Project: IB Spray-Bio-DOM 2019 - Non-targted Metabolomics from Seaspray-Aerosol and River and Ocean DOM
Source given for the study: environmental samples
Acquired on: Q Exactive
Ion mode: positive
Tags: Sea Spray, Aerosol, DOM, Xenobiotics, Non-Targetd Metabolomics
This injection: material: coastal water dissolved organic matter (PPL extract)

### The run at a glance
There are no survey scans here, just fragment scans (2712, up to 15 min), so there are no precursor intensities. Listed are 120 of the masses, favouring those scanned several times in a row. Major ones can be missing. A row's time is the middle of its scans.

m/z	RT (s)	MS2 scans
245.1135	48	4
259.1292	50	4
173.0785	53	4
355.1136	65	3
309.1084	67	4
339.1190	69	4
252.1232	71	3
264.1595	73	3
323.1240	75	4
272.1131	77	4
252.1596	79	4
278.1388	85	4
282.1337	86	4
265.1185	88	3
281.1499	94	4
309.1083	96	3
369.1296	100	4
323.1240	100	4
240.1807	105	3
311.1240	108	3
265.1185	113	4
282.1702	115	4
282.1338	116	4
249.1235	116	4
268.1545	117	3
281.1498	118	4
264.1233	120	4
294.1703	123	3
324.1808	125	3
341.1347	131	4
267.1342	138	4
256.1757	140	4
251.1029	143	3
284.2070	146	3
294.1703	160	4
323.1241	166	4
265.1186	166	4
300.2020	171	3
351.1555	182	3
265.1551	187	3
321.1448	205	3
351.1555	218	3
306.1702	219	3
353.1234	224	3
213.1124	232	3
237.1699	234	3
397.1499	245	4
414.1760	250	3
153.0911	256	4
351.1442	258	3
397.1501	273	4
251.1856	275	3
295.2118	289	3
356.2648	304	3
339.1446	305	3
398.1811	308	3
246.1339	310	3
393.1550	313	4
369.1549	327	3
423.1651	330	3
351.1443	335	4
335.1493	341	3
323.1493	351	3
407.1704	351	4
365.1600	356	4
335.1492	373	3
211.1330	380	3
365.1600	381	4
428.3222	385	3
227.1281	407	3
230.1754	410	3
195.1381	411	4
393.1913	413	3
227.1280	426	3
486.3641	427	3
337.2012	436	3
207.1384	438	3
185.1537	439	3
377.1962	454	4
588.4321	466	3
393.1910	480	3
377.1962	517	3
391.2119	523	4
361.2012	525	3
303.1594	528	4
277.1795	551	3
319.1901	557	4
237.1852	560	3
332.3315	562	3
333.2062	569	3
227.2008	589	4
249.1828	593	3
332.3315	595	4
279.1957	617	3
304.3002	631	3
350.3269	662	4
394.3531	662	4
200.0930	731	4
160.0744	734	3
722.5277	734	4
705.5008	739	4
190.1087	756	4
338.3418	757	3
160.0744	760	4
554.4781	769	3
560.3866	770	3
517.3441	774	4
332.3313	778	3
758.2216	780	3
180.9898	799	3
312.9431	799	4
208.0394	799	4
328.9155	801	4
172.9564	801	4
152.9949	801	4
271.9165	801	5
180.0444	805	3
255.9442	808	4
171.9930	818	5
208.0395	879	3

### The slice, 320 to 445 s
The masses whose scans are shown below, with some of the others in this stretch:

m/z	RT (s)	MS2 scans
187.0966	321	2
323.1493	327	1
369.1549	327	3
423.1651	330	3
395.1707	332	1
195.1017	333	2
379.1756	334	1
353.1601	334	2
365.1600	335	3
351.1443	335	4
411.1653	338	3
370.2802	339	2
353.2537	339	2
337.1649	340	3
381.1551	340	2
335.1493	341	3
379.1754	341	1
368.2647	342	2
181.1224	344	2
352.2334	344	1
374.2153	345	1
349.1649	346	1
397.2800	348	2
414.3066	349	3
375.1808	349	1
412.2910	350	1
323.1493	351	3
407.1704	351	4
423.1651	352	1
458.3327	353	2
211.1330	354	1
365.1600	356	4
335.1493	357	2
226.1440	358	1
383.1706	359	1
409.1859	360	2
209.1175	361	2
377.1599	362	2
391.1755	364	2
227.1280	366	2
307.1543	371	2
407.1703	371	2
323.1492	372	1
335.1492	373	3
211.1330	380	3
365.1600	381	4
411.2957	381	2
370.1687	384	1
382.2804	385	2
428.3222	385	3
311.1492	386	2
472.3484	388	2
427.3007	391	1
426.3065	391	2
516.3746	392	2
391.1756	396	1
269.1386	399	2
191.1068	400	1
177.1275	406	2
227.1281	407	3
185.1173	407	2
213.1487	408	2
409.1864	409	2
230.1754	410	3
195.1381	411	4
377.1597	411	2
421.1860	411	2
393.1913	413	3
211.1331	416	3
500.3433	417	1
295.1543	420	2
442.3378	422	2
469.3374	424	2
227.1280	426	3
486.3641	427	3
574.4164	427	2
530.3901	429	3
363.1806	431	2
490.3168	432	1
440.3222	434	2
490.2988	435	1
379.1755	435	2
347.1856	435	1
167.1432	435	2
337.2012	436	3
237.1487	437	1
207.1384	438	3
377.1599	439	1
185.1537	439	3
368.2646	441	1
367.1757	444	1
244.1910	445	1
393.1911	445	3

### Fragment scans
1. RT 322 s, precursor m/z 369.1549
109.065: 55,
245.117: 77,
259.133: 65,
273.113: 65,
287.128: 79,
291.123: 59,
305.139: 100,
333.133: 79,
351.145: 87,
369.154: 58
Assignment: Ion formula C18H25O8+; adduct and structure open. Estimated probability 1.00.
Peak formulas, by exact mass: 109.065 C7H9O+; 245.117 C15H17O3+ (C3H8O5 lost); 259.133 C16H19O3+ (C2H6O5 lost); 273.113 C16H17O4+; 287.128 C17H19O4+; 291.123 C16H19O5+ (C2H6O3 lost); 305.139 C17H21O5+ (CH2O2 + H2O lost); 333.133 C18H21O6+ (2 H2O lost); 351.145 C18H23O7+ (H2O lost); 369.154 C18H25O8+ (precursor)

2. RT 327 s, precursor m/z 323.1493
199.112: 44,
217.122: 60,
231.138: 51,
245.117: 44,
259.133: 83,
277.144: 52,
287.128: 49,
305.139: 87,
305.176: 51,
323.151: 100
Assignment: Ion formula C17H23O6+; adduct and structure open. Estimated probability 1.00.
Peak formulas, by exact mass: 199.112 C14H15O+ (C3H8O5 lost); 217.122 C14H17O2+ (C3H6O4 lost); 231.138 C15H19O2+ (C2H4O4 lost); 245.117 C15H17O3+ (C2H6O3 lost); 259.133 C16H19O3+ (CH2O2 + H2O lost); 277.144 C16H21O4+ (CH2O2 lost); 287.128 C17H19O4+ (2 H2O lost); 305.139 C17H21O5+ (H2O lost); 323.151 C17H23O6+ (precursor)

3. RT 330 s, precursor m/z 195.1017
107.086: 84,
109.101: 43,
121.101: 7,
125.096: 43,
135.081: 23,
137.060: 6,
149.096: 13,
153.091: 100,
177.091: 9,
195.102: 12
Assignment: Ion C11H15O3+, likely [M+H]+ of C11H14O3; structure open. Estimated probability 0.82.
Peak formulas, by exact mass: 107.086 C8H11+ (C3H4O3 lost); 109.101 C8H13+ (C3H2O3 lost); 121.101 C9H13+ (C2H2O3 lost); 125.096 C8H13O+ (C3H2O2 lost); 135.081 C9H11O+ (C2H4O2 lost); 137.060 C8H9O2+ (C3H6O lost); 149.096 C10H13O+ (CH2O2 lost); 153.091 C9H13O2+ (C2H2O lost); 177.091 C11H13O2+ (H2O lost); 195.102 C11H15O3+ (precursor)

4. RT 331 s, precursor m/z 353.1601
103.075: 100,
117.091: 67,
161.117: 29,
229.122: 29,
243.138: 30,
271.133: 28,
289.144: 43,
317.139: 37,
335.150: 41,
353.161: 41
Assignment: Ion C18H25O7+, likely [M+H]+ of C18H24O7; structure open. Estimated probability 0.95.
Peak formulas, by exact mass: 103.075 C5H11O2+; 117.091 C6H13O2+; 161.117 C8H17O3+ (C10H8O4 lost); 229.122 C15H17O2+ (C3H8O5 lost); 243.138 C16H19O2+ (C2H6O5 lost); 271.133 C17H19O3+; 289.144 C17H21O4+ (CH2O2 + H2O lost); 317.139 C18H21O5+ (2 H2O lost); 335.150 C18H23O6+ (H2O lost); 353.161 C18H25O7+ (precursor)

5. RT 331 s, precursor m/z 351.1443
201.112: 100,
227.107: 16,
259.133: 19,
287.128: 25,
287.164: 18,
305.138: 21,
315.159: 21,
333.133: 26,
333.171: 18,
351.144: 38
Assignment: Ion formula C18H23O7+; adduct and structure open. Estimated probability 1.00.
Peak formulas, by exact mass: 201.112 C10H17O4+ (C8H6O3 lost); 227.107 C15H15O2+ (C3H8O5 lost); 259.133 C16H19O3+ (C2H4O4 lost); 287.128 C17H19O4+ (CH2O2 + H2O lost); 305.138 C17H21O5+ (CH2O2 lost); 333.133 C18H21O6+ (H2O lost); 351.144 C18H23O7+ (precursor)

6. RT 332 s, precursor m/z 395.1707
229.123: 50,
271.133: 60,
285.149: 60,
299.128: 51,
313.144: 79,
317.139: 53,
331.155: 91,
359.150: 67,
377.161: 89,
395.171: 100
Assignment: Ion C20H27O8+, likely [M+H]+ of C20H26O8; structure open. Estimated probability 0.95. Likely class: Prenol lipids.
Peak formulas, by exact mass: 229.123 C15H17O2+ (C5H10O6 lost); 271.133 C17H19O3+ (C3H8O5 lost); 285.149 C18H21O3+ (C2H6O5 lost); 299.128 C18H19O4+; 313.144 C19H21O4+; 317.139 C18H21O5+ (C2H6O3 lost); 331.155 C19H23O5+ (CH2O2 + H2O lost); 359.150 C20H23O6+ (2 H2O lost); 395.171 C20H27O8+ (precursor)

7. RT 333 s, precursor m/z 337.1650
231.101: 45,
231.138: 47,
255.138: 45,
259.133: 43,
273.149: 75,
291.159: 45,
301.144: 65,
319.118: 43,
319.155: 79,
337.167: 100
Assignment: Ion C18H25O6+, likely [M+H]+ of C18H24O6; structure open. Estimated probability 0.95.
Peak formulas, by exact mass: 231.101 C14H15O3+ (C4H10O3 lost); 231.138 C15H19O2+ (C3H6O4 lost); 255.138 C17H19O2+; 259.133 C16H19O3+ (C2H6O3 lost); 273.149 C17H21O3+ (CH2O2 + H2O lost); 291.159 C17H23O4+ (CH2O2 lost); 301.144 C18H21O4+ (2 H2O lost); 319.155 C18H23O5+ (H2O lost); 337.167 C18H25O6+ (precursor)

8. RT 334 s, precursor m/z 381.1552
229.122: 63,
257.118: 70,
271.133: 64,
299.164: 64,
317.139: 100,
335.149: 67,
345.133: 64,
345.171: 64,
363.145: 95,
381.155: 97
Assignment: Ion formula C19H25O8+; adduct and structure open. Estimated probability 1.00.
Peak formulas, by exact mass: 229.122 C15H17O2+ (C4H8O6 lost); 257.118 C16H17O3+ (C3H8O5 lost); 271.133 C17H19O3+ (C2H6O5 lost); 317.139 C18H21O5+ (CH2O2 + H2O lost); 335.149 C18H23O6+ (CH2O2 lost); 345.133 C19H21O6+ (2 H2O lost); 363.145 C19H23O7+ (H2O lost); 381.155 C19H25O8+ (precursor)

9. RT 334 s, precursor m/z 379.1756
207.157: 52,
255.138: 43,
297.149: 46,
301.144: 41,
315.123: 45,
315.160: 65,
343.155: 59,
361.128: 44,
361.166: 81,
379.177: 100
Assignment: Ion C20H27O7+, likely [M+H]+ of C20H26O7; structure open. Estimated probability 0.91.
Peak formulas, by exact mass: 255.138 C17H19O2+ (C3H8O5 lost); 297.149 C19H21O3+; 301.144 C18H21O4+ (C2H6O3 lost); 315.123 C18H19O5+; 315.160 C19H23O4+ (CH2O2 + H2O lost); 343.155 C20H23O5+ (2 H2O lost); 361.166 C20H25O6+ (H2O lost); 379.177 C20H27O7+ (precursor)

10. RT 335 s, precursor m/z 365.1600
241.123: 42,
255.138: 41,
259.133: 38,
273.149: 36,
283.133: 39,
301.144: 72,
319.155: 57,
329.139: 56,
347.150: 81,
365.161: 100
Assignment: Ion formula C19H25O7+; adduct and structure open. Estimated probability 1.00.
Peak formulas, by exact mass: 241.123 C16H17O2+ (C3H8O5 lost); 255.138 C17H19O2+ (C2H6O5 lost); 259.133 C16H19O3+ (C3H6O4 lost); 273.149 C17H21O3+ (C2H4O4 lost); 283.133 C18H19O3+; 301.144 C18H21O4+ (CH2O2 + H2O lost); 319.155 C18H23O5+ (CH2O2 lost); 329.139 C19H21O5+ (2 H2O lost); 347.150 C19H23O6+ (H2O lost); 365.161 C19H25O7+ (precursor)

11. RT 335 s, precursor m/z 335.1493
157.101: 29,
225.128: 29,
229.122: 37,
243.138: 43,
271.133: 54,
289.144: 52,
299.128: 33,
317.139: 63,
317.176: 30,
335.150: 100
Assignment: Ion formula C18H23O6+; adduct and structure open. Estimated probability 1.00.
Peak formulas, by exact mass: 157.101 C12H13+ (C6H10O6 lost); 225.128 C16H17O+ (C2H6O5 lost); 229.122 C15H17O2+ (C3H6O4 lost); 243.138 C16H19O2+ (C2H4O4 lost); 271.133 C17H19O3+ (CH2O2 + H2O lost); 289.144 C17H21O4+ (CH2O2 lost); 299.128 C18H19O4+ (2 H2O lost); 317.139 C18H21O5+ (H2O lost); 335.150 C18H23O6+ (precursor)

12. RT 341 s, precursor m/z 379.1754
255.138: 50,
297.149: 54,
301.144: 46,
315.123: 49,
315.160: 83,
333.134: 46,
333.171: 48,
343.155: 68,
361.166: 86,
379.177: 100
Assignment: Ion C20H27O7+, likely [M+H]+ of C20H26O7; structure open. Estimated probability 0.93.
Peak formulas, by exact mass: 255.138 C17H19O2+ (C3H8O5 lost); 297.149 C19H21O3+; 301.144 C18H21O4+ (C2H6O3 lost); 315.123 C18H19O5+; 315.160 C19H23O4+ (CH2O2 + H2O lost); 333.134 C18H21O6+ (C2H6O lost); 343.155 C20H23O5+ (2 H2O lost); 379.177 C20H27O7+ (precursor)

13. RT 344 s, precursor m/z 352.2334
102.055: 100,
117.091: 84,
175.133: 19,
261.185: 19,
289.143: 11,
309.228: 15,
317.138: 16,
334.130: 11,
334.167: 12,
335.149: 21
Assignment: Ion formula probably C16H34NO7+. This ion alone may not settle the call. Estimated probability 0.66.
Peak formulas, by exact mass: 102.055 C4H8NO2+; 117.091 C6H13O2+; 175.133 C9H19O3+ (C7H15NO4 lost); 309.228 C15H33O6+ (HNCO lost)

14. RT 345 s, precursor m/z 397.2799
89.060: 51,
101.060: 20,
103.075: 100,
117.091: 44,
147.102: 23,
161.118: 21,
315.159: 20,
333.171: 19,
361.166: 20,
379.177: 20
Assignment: Ion formula probably C19H41O8+. Estimated probability 0.81.
Peak formulas, by exact mass: 89.060 C4H9O2+; 101.060 C5H9O2+; 103.075 C5H11O2+; 117.091 C6H13O2+; 147.102 C7H15O3+; 161.118 C8H17O3+

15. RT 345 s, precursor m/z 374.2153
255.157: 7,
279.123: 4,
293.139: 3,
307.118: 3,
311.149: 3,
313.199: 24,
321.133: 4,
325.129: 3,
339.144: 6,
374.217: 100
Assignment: Ion C16H33NNaO7+, likely [M+Na]+ of C16H33NO7; structure open. Estimated probability 0.86. Likely class: Carboxylic acids and derivatives. This ion alone may not settle the call.
Peak formulas, by exact mass: 255.157 C12H24NaO4+ (C4H9NO3 lost); 313.199 C15H30NaO5+ (CH3NO2 lost); 374.217 C16H33NNaO7+ (precursor)

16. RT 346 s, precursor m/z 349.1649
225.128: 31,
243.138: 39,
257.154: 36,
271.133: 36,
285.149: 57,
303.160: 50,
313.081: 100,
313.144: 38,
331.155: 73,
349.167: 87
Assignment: Ion C19H25O6+, likely [M+H]+ of C19H24O6; structure open. Estimated probability 0.88.
Peak formulas, by exact mass: 225.128 C16H17O+ (C3H8O5 lost); 243.138 C16H19O2+ (C3H6O4 lost); 257.154 C17H21O2+ (C2H4O4 lost); 271.133 C17H19O3+ (C2H6O3 lost); 285.149 C18H21O3+ (CH2O2 + H2O lost); 303.160 C18H23O4+ (CH2O2 lost); 313.144 C19H21O4+ (2 H2O lost); 331.155 C19H23O5+ (H2O lost); 349.167 C19H25O6+ (precursor)

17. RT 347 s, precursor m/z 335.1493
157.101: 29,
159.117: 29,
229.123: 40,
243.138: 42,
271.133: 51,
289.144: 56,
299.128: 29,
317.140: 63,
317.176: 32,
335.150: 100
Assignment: Ion C18H23O6+, likely [M+H]+ of C18H22O6; structure open. Estimated probability 0.75.
Peak formulas, by exact mass: 157.101 C12H13+ (C6H10O6 lost); 159.117 C12H15+ (C6H8O6 lost); 229.123 C15H17O2+ (C3H6O4 lost); 243.138 C16H19O2+ (C2H4O4 lost); 271.133 C17H19O3+ (CH2O2 + H2O lost); 289.144 C17H21O4+ (CH2O2 lost); 299.128 C18H19O4+ (2 H2O lost); 335.150 C18H23O6+ (precursor)

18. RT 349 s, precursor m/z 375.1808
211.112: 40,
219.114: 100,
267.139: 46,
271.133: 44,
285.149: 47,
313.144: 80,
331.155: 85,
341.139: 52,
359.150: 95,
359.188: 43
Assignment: Ion formula C21H27O6+; adduct and structure open. Estimated probability 0.96.
Peak formulas, by exact mass: 211.112 C15H15O+ (C6H12O5 lost); 267.139 C18H19O2+ (C3H8O4 lost); 271.133 C17H19O3+ (C4H8O3 lost); 285.149 C18H21O3+ (C3H6O3 lost); 313.144 C19H21O4+ (C2H6O2 lost); 331.155 C19H23O5+ (C2H4O lost); 341.139 C20H21O5+; 359.150 C20H23O6+ (CH4 lost)

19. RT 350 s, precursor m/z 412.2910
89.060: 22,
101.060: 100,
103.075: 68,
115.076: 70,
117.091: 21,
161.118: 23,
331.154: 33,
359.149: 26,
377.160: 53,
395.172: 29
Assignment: Ion formula probably C19H42NO8+. This ion alone may not settle the call. Estimated probability 0.57.
Peak formulas, by exact mass: 89.060 C4H9O2+; 101.060 C5H9O2+; 103.075 C5H11O2+; 115.076 C6H11O2+; 117.091 C6H13O2+; 161.118 C8H17O3+

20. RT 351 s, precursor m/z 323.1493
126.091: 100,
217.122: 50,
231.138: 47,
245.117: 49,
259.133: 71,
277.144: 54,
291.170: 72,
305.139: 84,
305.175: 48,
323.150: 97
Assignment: Ion C17H23O6+, likely [M+H]+ of C17H22O6; structure open. Estimated probability 0.87.
Peak formulas, by exact mass: 217.122 C14H17O2+ (C3H6O4 lost); 231.138 C15H19O2+ (C2H4O4 lost); 245.117 C15H17O3+ (C2H6O3 lost); 259.133 C16H19O3+ (CH2O2 + H2O lost); 277.144 C16H21O4+ (CH2O2 lost); 305.139 C17H21O5+ (H2O lost); 323.150 C17H23O6+ (precursor)

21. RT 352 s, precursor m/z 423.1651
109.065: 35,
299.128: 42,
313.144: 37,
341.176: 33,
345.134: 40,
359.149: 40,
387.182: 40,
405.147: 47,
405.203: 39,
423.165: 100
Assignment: Ion C21H27O9+, likely [M+H]+ of C21H26O9; structure open. Estimated probability 0.82.
Peak formulas, by exact mass: 109.065 C7H9O+; 299.128 C18H19O4+ (C3H8O5 lost); 313.144 C19H21O4+ (C2H6O5 lost); 345.134 C19H21O6+ (C2H6O3 lost); 359.149 C20H23O6+ (CH2O2 + H2O lost); 423.165 C21H27O9+ (precursor)

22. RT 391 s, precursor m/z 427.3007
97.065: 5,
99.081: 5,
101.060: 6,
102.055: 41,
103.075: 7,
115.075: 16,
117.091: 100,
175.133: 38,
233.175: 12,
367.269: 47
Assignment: Small ions: 117.091 C6H13O2+, 115.075 C6H11O2+, 103.075 C5H11O2+, 102.055 C4H8NO2+, 101.060 C5H9O2+.

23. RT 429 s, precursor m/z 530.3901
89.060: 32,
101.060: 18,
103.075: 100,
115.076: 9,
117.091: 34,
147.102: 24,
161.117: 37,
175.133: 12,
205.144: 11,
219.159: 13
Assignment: Ion C25H56NO10+, likely [M+NH4]+ of C25H52O10; structure open. Estimated probability 0.97. Likely class: Organooxygen compounds.
Peak formulas, by exact mass: 89.060 C4H9O2+; 101.060 C5H9O2+; 103.075 C5H11O2+; 115.076 C6H11O2+; 117.091 C6H13O2+; 147.102 C7H15O3+; 161.117 C8H17O3+; 175.133 C9H19O3+; 205.144 C10H21O4+; 219.159 C11H23O4+

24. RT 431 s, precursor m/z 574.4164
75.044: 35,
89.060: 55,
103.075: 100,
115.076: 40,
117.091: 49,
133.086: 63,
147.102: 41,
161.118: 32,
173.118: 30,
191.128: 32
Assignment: Ion C27H60NO11+, likely [M+NH4]+ of C27H56O11; structure open. Estimated probability 0.97. Likely class: Organooxygen compounds.
Peak formulas, by exact mass: 75.044 C3H7O2+; 89.060 C4H9O2+; 103.075 C5H11O2+; 115.076 C6H11O2+; 117.091 C6H13O2+; 133.086 C6H13O3+; 147.102 C7H15O3+; 161.118 C8H17O3+; 173.118 C9H17O3+; 191.128 C9H19O4+

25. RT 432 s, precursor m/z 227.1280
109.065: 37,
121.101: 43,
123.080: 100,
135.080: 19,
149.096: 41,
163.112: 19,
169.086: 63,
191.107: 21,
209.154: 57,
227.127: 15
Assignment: Ion formula C12H19O4+; adduct and structure open. May be an in-source fragment. Estimated probability 1.00.
Peak formulas, by exact mass: 109.065 C7H9O+ (C5H10O3 lost); 121.101 C9H13+ (C3H6O4 lost); 123.080 C8H11O+ (C4H8O3 lost); 135.080 C9H11O+ (C3H8O3 lost); 149.096 C10H13O+ (C2H6O3 lost); 163.112 C11H15O+ (CH2O2 + H2O lost); 169.086 C9H13O3+ (C3H6O lost); 191.107 C12H15O2+ (2 H2O lost); 227.127 C12H19O4+ (precursor)

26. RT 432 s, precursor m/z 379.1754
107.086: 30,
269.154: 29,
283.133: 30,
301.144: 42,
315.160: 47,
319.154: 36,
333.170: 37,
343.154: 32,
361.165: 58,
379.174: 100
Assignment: Ion C20H27O7+, likely [M+H]+ of C20H26O7; structure open. Estimated probability 0.91.
Peak formulas, by exact mass: 107.086 C8H11+; 269.154 C18H21O2+ (C2H6O5 lost); 283.133 C18H19O3+; 301.144 C18H21O4+ (C2H6O3 lost); 315.160 C19H23O4+ (CH2O2 + H2O lost); 319.154 C18H23O5+ (C2H4O2 lost); 333.170 C19H25O5+ (CH2O2 lost); 343.154 C20H23O5+ (2 H2O lost); 361.165 C20H25O6+ (H2O lost); 379.174 C20H27O7+ (precursor)

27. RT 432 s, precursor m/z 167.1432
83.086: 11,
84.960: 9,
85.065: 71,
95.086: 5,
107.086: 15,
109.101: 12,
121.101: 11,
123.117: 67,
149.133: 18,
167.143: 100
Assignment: Ion formula C11H19O+; adduct and structure open. Estimated probability 1.00.
Peak formulas, by exact mass: 83.086 C6H11+ (C5H8O lost); 85.065 C5H9O+ (C6H10 lost); 95.086 C7H11+ (C4H8O lost); 107.086 C8H11+ (C3H8O lost); 109.101 C8H13+ (C3H6O lost); 121.101 C9H13+ (C2H6O lost); 123.117 C9H15+ (C2H4O lost); 149.133 C11H17+ (H2O lost); 167.143 C11H19O+ (precursor)

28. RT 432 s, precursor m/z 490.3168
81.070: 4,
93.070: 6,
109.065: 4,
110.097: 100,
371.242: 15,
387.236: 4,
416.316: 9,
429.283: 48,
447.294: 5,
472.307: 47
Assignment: Ion formula C28H44NO6+; adduct and structure open. A better scan would help confirm this. Estimated probability 0.98.
Peak formulas, by exact mass: 81.070 C6H9+; 93.070 C7H9+; 110.097 C7H12N+; 416.316 C26H42NO3+ (C2H2O3 lost); 472.307 C28H42NO5+ (H2O lost)
Candidates for C28H43NO6 [M+H]+, with the chance of each: Borrelidin, CC1CC(C)CC(C)C(O)C(C#N)=CC=CCC(C2CCCC2C(=O)O)OC(=O)CC(O)C(C)C1 (0.13); none of these (0.87)

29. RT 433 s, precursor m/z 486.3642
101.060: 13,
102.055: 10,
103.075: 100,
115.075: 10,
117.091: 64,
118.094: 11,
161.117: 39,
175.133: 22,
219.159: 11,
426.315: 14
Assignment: Ion C23H52NO9+, likely [M+NH4]+ of C23H48O9; structure open. Estimated probability 0.95.
Peak formulas, by exact mass: 101.060 C5H9O2+; 103.075 C5H11O2+; 115.075 C6H11O2+; 117.091 C6H13O2+; 161.117 C8H17O3+; 175.133 C9H19O3+; 219.159 C11H23O4+

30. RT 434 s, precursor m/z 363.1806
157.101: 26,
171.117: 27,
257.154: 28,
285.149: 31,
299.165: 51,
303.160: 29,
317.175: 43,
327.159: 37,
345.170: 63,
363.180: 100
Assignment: Ion C20H27O6+, likely [M+H]+ of C20H26O6; structure open. Estimated probability 0.94.
Peak formulas, by exact mass: 157.101 C12H13+; 171.117 C13H15+ (C7H12O6 lost); 257.154 C17H21O2+ (C3H6O4 lost); 285.149 C18H21O3+ (C2H6O3 lost); 299.165 C19H23O3+ (CH2O2 + H2O lost); 303.160 C18H23O4+ (C2H4O2 lost); 317.175 C19H25O4+ (CH2O2 lost); 327.159 C20H23O4+ (2 H2O lost); 345.170 C20H25O5+ (H2O lost); 363.180 C20H27O6+ (precursor)

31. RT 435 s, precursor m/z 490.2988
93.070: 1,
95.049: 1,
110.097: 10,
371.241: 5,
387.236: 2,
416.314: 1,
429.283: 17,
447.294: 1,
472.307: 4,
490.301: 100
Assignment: Tentative formulas, best first: C28H44NO4S+ 0.60; C22H45NNaO9+ 0.15. Under C28H44NO4S+: assigned product ions: 447.294 C27H43O3S+, 429.283 C27H41O2S+, 387.236 C24H35O2S+, 371.241 C24H35OS+, 110.097 C7H12N+, 95.049 C6H7O+, 93.070 C7H9+.

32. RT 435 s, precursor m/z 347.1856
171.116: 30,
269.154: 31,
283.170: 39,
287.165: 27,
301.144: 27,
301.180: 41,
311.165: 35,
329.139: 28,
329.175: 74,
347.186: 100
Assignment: Ion formula C20H27O5+; adduct and structure open. Estimated probability 1.00.
Peak formulas, by exact mass: 269.154 C18H21O2+ (C2H6O3 lost); 283.170 C19H23O2+ (CH2O2 + H2O lost); 287.165 C18H23O3+ (C2H4O2 lost); 301.144 C18H21O4+ (C2H6O lost); 301.180 C19H25O3+ (CH2O2 lost); 311.165 C20H23O3+ (2 H2O lost); 329.175 C20H25O4+ (H2O lost); 347.186 C20H27O5+ (precursor)

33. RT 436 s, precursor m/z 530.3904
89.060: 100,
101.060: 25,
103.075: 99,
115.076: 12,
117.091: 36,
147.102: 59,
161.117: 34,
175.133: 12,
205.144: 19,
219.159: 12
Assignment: Ion C25H56NO10+, likely [M+NH4]+ of C25H52O10; structure open. Estimated probability 0.95. Likely class: Organooxygen compounds.
Peak formulas, by exact mass: 89.060 C4H9O2+; 101.060 C5H9O2+; 103.075 C5H11O2+; 115.076 C6H11O2+; 117.091 C6H13O2+; 147.102 C7H15O3+; 161.117 C8H17O3+; 175.133 C9H19O3+; 205.144 C10H21O4+; 219.159 C11H23O4+

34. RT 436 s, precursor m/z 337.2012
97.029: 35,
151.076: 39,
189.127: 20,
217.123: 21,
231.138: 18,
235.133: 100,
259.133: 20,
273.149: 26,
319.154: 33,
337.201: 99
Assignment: Ion formula C19H29O5+; adduct and structure open. Estimated probability 1.00.
Peak formulas, by exact mass: 97.029 C5H5O2+; 151.076 C9H11O2+ (C10H18O3 lost); 189.127 C13H17O+ (C6H12O4 lost); 217.123 C14H17O2+ (C5H12O3 lost); 231.138 C15H19O2+ (C4H10O3 lost); 235.133 C14H19O3+ (C5H10O2 lost); 259.133 C16H19O3+; 273.149 C17H21O3+; 337.201 C19H29O5+ (precursor)

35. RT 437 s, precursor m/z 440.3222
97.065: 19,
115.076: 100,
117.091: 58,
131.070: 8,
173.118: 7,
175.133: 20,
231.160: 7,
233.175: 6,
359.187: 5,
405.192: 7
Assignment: Ion C21H46NO8+, likely [M+NH4]+ of C21H42O8; structure open. Estimated probability 0.95. Likely class: Organooxygen compounds.
Peak formulas, by exact mass: 97.065 C6H9O+; 115.076 C6H11O2+; 117.091 C6H13O2+; 131.070 C6H11O3+; 173.118 C9H17O3+; 175.133 C9H19O3+; 231.160 C12H23O4+; 233.175 C12H25O4+

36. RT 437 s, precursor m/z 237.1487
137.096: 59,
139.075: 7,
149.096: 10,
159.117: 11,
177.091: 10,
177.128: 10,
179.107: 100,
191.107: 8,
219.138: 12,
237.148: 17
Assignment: Ion C14H21O3+, likely [M+H]+ of C14H20O3; structure open. Estimated probability 0.86.
Peak formulas, by exact mass: 137.096 C9H13O+ (C5H8O2 lost); 139.075 C8H11O2+ (C6H10O lost); 149.096 C10H13O+ (C4H8O2 lost); 159.117 C12H15+ (C2H6O3 lost); 177.091 C11H13O2+ (C3H8O lost); 177.128 C12H17O+ (C2H4O2 lost); 179.107 C11H15O2+ (C3H6O lost); 191.107 C12H15O2+ (C2H6O lost); 219.138 C14H19O2+ (H2O lost); 237.148 C14H21O3+ (precursor)
Candidates for C14H20O3 [M+H]+, with the chance of each: CC(=O)C=C(C)C12OOC(C=C1C)CC2(C)C (0.39); CC(=O)C=C(C)C12OC1(C)C1OC1CC2(C)C (0.07); CC(=O)C=CC12OC1(C)C1(CCC2(C)C)CO1 (0.05); none of these (0.49)

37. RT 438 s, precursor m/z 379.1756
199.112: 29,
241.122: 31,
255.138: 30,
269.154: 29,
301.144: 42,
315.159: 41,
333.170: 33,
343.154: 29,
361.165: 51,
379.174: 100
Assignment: Ion C20H27O7+, likely [M+H]+ of C20H26O7; structure open. Estimated probability 0.92.
Peak formulas, by exact mass: 199.112 C14H15O+ (C6H12O6 lost); 241.122 C16H17O2+ (C4H10O5 lost); 255.138 C17H19O2+ (C3H8O5 lost); 269.154 C18H21O2+ (C2H6O5 lost); 301.144 C18H21O4+ (C2H6O3 lost); 315.159 C19H23O4+ (CH2O2 + H2O lost); 333.170 C19H25O5+ (CH2O2 lost); 343.154 C20H23O5+ (2 H2O lost); 361.165 C20H25O6+ (H2O lost); 379.174 C20H27O7+ (precursor)

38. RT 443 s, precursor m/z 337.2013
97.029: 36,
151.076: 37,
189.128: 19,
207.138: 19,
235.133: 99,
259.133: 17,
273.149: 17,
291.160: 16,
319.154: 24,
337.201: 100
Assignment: Ion formula C19H29O5+; adduct and structure open. Estimated probability 1.00.
Peak formulas, by exact mass: 97.029 C5H5O2+; 151.076 C9H11O2+ (C10H18O3 lost); 189.128 C13H17O+ (C6H12O4 lost); 207.138 C13H19O2+ (C6H10O3 lost); 235.133 C14H19O3+ (C5H10O2 lost); 259.133 C16H19O3+; 273.149 C17H21O3+; 291.160 C17H23O4+ (C2H6O lost); 337.201 C19H29O5+ (precursor)

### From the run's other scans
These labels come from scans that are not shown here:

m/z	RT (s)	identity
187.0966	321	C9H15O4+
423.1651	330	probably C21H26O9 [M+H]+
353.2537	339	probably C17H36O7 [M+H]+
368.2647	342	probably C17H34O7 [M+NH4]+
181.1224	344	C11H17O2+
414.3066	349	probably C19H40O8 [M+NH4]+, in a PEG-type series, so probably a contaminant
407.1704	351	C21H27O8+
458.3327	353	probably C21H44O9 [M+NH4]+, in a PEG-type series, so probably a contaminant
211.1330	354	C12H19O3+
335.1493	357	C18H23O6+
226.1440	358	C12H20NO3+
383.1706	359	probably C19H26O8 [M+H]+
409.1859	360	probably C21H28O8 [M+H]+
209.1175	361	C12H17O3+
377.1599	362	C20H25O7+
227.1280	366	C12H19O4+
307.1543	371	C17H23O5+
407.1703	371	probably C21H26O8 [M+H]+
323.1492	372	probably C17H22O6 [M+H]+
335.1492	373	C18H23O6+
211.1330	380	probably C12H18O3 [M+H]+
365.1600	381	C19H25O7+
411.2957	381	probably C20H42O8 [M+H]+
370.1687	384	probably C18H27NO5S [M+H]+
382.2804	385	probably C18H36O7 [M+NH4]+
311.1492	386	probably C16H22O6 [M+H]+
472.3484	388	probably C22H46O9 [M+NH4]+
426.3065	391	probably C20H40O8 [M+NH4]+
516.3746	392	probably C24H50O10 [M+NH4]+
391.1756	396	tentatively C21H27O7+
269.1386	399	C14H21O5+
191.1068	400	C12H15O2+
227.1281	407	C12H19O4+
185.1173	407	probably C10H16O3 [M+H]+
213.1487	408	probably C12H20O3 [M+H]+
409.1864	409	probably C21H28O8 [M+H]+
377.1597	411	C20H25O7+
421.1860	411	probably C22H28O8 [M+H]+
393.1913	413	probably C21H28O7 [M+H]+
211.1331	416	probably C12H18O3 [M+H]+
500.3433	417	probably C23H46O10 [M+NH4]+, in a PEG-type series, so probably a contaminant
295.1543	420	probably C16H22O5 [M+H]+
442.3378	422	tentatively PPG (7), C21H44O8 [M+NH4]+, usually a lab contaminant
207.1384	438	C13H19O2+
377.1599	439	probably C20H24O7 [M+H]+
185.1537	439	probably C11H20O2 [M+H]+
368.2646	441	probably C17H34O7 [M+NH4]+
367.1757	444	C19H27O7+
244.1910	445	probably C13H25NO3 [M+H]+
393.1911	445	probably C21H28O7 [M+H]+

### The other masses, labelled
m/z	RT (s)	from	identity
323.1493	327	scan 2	C17H23O6+
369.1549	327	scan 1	C18H25O8+
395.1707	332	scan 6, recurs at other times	probably C20H26O8 [M+H]+ (perhaps background, or a peak's tail)
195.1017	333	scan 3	probably C11H14O3 [M+H]+
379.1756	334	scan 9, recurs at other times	probably C20H26O7 [M+H]+ (perhaps background, or a peak's tail)
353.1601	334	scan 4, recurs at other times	probably C18H24O7 [M+H]+ (perhaps background, or a peak's tail)
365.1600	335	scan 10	C19H25O7+
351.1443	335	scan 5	C18H23O7+
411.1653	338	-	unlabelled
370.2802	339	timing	probably [M+NH4]+ of the molecule that gives 353.2537 (C17H36O7)
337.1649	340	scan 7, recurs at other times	probably C18H24O6 [M+H]+ (perhaps background, or a peak's tail)
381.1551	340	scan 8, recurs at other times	C19H25O8+ (perhaps background, or a peak's tail)
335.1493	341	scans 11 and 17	probably C18H22O6 [M+H]+
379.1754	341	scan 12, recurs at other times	probably C20H26O7 [M+H]+ (perhaps background, or a peak's tail)
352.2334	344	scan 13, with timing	probably [M+H]+ of the molecule that gives 374.2153 (C16H33NO7)
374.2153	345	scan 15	probably C16H33NO7 [M+Na]+
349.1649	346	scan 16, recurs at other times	probably C19H24O6 [M+H]+ (perhaps background, or a peak's tail)
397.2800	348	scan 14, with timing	probably [M+H]+ of the molecule that gives 414.3066 (C19H40O8), in a PEG-type series, so probably a contaminant
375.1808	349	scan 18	C21H27O6+
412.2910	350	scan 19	tentatively C19H42NO8+
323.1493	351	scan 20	probably C17H22O6 [M+H]+
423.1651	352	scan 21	probably C21H26O9 [M+H]+
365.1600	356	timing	probably [M+H-H2O]+ of the molecule that gives 383.1706 (C19H26O8)
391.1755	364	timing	probably [M+H-H2O]+ of the molecule that gives 409.1859 (C21H28O8)
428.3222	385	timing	probably [M+NH4]+ of the molecule that gives 411.2957 (C20H42O8)
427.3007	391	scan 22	unlabelled
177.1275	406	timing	probably [M+H-2H2O]+ of the molecule that gives 213.1487 (C12H20O3)
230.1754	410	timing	probably [M+NH4]+ of the molecule that gives 213.1487 (C12H20O3)
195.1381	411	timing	probably [M+H-H2O]+ of the molecule that gives 213.1487 (C12H20O3)
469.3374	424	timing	probably [M+H]+ of the molecule that gives 486.3641 (C23H48O9)
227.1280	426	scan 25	C12H19O4+
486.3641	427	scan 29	probably C23H48O9 [M+NH4]+
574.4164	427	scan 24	probably C27H56O11 [M+NH4]+
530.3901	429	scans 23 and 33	probably C25H52O10 [M+NH4]+
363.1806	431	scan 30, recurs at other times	probably C20H26O6 [M+H]+ (perhaps background, or a peak's tail)
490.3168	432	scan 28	probably C28H44NO6+
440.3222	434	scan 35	probably C21H42O8 [M+NH4]+
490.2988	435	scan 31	unlabelled
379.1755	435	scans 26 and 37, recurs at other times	probably C20H26O7 [M+H]+ (perhaps background, or a peak's tail)
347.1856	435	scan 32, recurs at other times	C20H27O5+ (perhaps background, or a peak's tail)
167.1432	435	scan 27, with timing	probably [M+H-H2O]+ of the molecule that gives 185.1537 (C11H20O2)
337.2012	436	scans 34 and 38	C19H29O5+
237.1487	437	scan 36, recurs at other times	probably C14H20O3 [M+H]+ (perhaps background, or a peak's tail)

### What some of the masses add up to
- At 339 s, 2 masses probably come from one molecule, C17H36O7: 353.2537 [M+H]+ and 370.2802 [M+NH4]+.
- At 345 s, 2 masses probably come from one molecule, C16H33NO7: 374.2153 [M+Na]+ and 352.2334 [M+H]+.
- At 349 s, 2 masses probably come from one molecule, C19H40O8, in a PEG-type series, so probably a contaminant: 414.3066 [M+NH4]+ and 397.2800 [M+H]+.
- At 359 s, 2 masses probably come from one molecule, C19H26O8: 383.1706 [M+H]+ and 365.1600 [M+H-H2O]+.
- At 360 s, 2 masses probably come from one molecule, C21H28O8: 409.1859 [M+H]+ and 391.1755 [M+H-H2O]+.
- At 381 s, 2 masses probably come from one molecule, C20H42O8: 411.2957 [M+H]+ and 428.3222 [M+NH4]+.
- At 408 s, 4 masses probably come from one molecule, C12H20O3: 213.1487 [M+H]+, 230.1754 [M+NH4]+, 195.1381 [M+H-H2O]+ and 177.1275 [M+H-2H2O]+.
- At 427 s, 2 masses probably come from one molecule, C23H48O9: 486.3641 [M+NH4]+ and 469.3374 [M+H]+.
- At 439 s, 2 masses probably come from one molecule, C11H20O2: 185.1537 [M+H]+ and 167.1432 [M+H-H2O]+.